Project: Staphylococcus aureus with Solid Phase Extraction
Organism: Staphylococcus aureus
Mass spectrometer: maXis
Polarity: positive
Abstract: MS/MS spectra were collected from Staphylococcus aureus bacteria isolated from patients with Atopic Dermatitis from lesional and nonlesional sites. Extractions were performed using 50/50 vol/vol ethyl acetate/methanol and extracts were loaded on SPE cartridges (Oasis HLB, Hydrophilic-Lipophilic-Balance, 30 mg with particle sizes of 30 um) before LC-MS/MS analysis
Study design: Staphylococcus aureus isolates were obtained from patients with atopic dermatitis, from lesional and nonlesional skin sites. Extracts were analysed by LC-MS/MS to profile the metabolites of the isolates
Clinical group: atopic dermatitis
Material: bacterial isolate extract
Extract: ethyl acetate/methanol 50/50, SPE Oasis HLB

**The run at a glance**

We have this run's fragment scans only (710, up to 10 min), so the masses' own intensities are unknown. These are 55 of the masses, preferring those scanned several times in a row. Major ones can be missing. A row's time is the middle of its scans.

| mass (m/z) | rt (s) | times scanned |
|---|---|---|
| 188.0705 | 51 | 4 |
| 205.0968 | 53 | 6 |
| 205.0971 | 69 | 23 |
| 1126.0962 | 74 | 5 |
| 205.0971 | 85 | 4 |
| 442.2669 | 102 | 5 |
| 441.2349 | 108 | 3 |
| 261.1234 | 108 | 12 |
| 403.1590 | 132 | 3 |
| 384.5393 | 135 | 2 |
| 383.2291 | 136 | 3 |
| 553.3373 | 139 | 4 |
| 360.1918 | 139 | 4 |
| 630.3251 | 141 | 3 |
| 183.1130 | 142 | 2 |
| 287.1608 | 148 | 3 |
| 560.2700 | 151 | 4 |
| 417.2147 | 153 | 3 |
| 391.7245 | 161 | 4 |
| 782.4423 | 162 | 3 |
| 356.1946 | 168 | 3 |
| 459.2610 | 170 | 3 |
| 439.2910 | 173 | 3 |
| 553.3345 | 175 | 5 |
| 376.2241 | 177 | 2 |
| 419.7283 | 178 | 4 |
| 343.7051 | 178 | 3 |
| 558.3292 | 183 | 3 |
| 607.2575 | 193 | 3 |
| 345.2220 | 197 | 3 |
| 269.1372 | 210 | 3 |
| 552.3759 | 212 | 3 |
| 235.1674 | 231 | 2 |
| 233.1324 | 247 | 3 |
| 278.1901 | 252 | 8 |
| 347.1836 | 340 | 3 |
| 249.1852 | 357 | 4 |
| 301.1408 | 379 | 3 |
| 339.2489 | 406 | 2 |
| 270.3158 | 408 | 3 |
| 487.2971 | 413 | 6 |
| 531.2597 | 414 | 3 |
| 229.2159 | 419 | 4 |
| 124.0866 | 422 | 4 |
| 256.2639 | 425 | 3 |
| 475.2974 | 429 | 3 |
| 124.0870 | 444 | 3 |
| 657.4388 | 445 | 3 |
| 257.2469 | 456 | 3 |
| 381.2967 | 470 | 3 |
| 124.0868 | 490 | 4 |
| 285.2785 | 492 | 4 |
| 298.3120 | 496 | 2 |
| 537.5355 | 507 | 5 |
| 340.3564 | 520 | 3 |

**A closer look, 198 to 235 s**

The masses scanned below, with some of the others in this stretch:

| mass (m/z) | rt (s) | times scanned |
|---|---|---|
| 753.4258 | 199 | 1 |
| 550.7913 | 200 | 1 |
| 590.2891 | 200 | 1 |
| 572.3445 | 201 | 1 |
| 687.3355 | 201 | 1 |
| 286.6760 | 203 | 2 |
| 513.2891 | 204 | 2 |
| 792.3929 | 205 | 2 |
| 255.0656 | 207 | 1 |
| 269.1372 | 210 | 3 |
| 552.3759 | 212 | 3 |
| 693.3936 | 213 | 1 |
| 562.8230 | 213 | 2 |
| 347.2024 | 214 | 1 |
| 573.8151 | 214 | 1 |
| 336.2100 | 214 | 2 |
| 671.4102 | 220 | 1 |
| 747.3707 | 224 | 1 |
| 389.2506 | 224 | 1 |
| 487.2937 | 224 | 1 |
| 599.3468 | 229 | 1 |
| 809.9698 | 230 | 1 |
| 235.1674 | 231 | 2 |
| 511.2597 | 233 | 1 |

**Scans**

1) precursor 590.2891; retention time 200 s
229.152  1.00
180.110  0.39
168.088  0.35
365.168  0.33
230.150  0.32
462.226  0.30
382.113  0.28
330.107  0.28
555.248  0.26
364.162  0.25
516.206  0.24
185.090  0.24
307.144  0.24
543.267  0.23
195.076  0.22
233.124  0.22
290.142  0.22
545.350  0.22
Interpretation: Neutral losses: H2O + NH3 to 555.248.

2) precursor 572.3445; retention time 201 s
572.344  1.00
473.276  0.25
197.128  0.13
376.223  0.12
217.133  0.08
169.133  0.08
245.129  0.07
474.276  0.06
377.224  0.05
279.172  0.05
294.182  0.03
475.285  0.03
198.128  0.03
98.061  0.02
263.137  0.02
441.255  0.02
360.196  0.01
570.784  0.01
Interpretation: [M+H]+ of C30H45N5O6; a weak lead is CC(C)CC(NC(=O)C(Cc1ccccc1)NC(=O)C1CCCN1C(=O)C1CCCN1C(=O)C(N)C(C)C)C(=O)O or something close to it. Class: Polypeptides.
Peaks:
98.061: C5H8NO+
169.133: C9H17N2O+
197.128: C10H17N2O2+
198.128: C14H16N+
217.133: C13H17N2O+
441.255: C29H33N2O2+
473.276: C25H37N4O5+ (loss of C5H9NO)
475.285: C25H39N4O5+ (loss of C5H7NO)
572.344: C30H46N5O6+ (precursor)

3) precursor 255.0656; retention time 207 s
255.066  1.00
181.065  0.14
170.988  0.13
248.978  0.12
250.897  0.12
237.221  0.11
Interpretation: Best ion formula, uncertain: C15H11O4+.

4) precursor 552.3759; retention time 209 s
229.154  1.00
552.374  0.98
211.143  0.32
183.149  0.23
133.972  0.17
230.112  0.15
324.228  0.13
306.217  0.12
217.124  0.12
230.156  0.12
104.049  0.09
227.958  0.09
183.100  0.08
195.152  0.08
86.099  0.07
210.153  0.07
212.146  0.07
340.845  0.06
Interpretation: C28H50N5O6+; most likely C28H49N5O6 as [M+H]+. No structure assigned.
Peaks:
104.049: C7H6N+
133.972: C2NO6+
183.149: C10H19N2O+
210.153: C6H20N5O3+
211.143: C11H19N2O2+
229.154: C11H21N2O3+
230.112: C9H16N3O4+
306.217: C17H28N3O2+
324.228: C17H30N3O3+
552.374: C28H50N5O6+ (precursor)
Chance of each structure for C28H49N5O6 [M+H]+:
CCC(C)C(N)C(=O)N1CCCC1C(=O)NC(C(=O)N1CCCC1C(=O)NC(C(=O)O)C(C)CC)C(C)CC (in silico) (0.20)
other (0.80)

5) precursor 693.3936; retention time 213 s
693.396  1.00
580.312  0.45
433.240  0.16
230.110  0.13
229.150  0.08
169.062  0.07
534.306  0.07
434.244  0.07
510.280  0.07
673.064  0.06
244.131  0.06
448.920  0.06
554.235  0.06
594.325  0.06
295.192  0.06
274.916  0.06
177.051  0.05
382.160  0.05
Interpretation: C35H54N6NaO7+; most likely C35H54N6O7 as [M+Na]+. No structure assigned. Class: Polypeptides. This ion alone may not settle the call.

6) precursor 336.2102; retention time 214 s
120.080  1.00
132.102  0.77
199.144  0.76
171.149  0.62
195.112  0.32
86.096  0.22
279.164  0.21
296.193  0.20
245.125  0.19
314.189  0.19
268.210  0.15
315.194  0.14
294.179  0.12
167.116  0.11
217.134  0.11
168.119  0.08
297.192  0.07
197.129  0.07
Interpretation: Low-mass fragments fit 86.096 C5H12N+. Possible markers: 86.096 (leucine or isoleucine immonium).

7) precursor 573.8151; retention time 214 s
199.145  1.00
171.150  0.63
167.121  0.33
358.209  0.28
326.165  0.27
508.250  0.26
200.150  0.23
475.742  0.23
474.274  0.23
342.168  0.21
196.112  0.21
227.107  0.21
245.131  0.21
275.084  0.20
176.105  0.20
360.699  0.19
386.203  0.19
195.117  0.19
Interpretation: Low-mass fragments fit 171.150 C9H19N2O+.

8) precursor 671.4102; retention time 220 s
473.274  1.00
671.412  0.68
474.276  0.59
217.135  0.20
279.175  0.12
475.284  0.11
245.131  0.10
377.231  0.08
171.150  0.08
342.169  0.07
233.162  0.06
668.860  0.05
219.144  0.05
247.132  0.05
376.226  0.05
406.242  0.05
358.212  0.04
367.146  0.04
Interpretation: [M+H]+ of C35H54N6O7; a weak lead is CC(C)CC(NC(=O)C(Cc1ccccc1)NC(=O)C1CCCN1C(=O)C1CCCN1C(=O)C(NC(=O)C(N)C(C)C)C(C)C)C(=O)O or something close to it. Class: Polypeptides.
Peaks:
171.150: C9H19N2O+
217.135: C13H17N2O+
219.144: C8H19N4O3+
245.131: C19H17+
376.226: C25H30NO2+
406.242: C20H32N5O4+
671.412: C35H55N6O7+ (precursor)

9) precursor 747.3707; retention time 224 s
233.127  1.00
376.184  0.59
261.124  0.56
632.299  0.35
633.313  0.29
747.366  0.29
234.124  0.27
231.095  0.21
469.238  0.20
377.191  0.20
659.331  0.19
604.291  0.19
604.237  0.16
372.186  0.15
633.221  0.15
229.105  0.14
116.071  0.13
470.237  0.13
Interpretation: C39H51N6O9+; most likely C39H50N6O9 as [M+H]+. No structure assigned. Class: Polypeptides. A better scan would help confirm this.
Peaks:
116.071: C5H10NO2+
233.127: C13H17N2O2+
234.124: C12H16N3O2+
633.221: C31H33N6O9+ (loss of C8H18)
747.366: C39H51N6O9+ (precursor)
Chance of each structure for C39H50N6O9 [M+H]+:
CC(C)CC(NC(=O)C(Cc1ccccc1)NC(=O)C1CCC(=O)N1)C(=O)N1CCCC1C(=O)NC(Cc1ccc(O)cc1)C(=O)N1CCCC1C(=O)O (in silico) (0.14)
other (0.86)

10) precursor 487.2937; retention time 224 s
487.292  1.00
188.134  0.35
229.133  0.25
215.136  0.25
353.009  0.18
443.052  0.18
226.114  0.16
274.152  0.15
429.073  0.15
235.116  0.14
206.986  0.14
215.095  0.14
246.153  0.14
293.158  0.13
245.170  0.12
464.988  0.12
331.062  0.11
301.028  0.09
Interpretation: Best ion formula, uncertain: C26H39N4O5+. A better scan would help confirm this.

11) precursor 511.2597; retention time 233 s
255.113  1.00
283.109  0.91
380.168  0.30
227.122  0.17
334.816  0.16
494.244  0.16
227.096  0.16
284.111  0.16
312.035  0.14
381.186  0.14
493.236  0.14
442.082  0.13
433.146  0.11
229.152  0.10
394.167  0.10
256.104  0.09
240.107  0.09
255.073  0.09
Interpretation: C27H35N4O6+; most likely C27H34N4O6 as [M+H]+. No structure assigned. A better scan would help confirm this.
Peaks:
227.096: C5H15N4O6+
227.122: C7H19N2O6+
229.152: C11H21N2O3+
255.113: C15H15N2O2+
283.109: C16H15N2O3+

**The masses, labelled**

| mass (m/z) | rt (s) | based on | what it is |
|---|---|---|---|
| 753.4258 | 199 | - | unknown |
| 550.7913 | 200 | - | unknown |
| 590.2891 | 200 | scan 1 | unknown |
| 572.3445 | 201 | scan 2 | tentatively CC(C)CC(NC(=O)C(Cc1ccccc1)NC(=O)C1CCCN1C(=O)C1CCCN1C(=O)C(N)C(C)C)C(=O)O or an isomer, C30H45N5O6 [M+H]+ |
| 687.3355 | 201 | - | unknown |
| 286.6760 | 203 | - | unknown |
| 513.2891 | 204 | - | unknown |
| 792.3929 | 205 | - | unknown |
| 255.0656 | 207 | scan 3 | tentatively C15H11O4+ |
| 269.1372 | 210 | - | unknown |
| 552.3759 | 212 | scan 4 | probably C28H49N5O6 [M+H]+ |
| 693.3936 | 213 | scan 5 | probably C35H54N6O7 [M+Na]+ |
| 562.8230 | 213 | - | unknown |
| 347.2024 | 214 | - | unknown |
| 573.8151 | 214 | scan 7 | unknown |
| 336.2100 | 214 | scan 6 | unknown |
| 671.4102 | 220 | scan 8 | tentatively CC(C)CC(NC(=O)C(Cc1ccccc1)NC(=O)C1CCCN1C(=O)C1CCCN1C(=O)C(NC(=O)C(N)C(C)C)C(C)C)C(=O)O or an isomer, C35H54N6O7 [M+H]+ |
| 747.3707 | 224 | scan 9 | probably C39H50N6O9 [M+H]+ |
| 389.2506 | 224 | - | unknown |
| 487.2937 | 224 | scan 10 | tentatively C26H39N4O5+ |
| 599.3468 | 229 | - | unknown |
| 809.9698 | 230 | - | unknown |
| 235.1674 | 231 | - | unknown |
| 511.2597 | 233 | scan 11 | probably C27H34N4O6 [M+H]+ |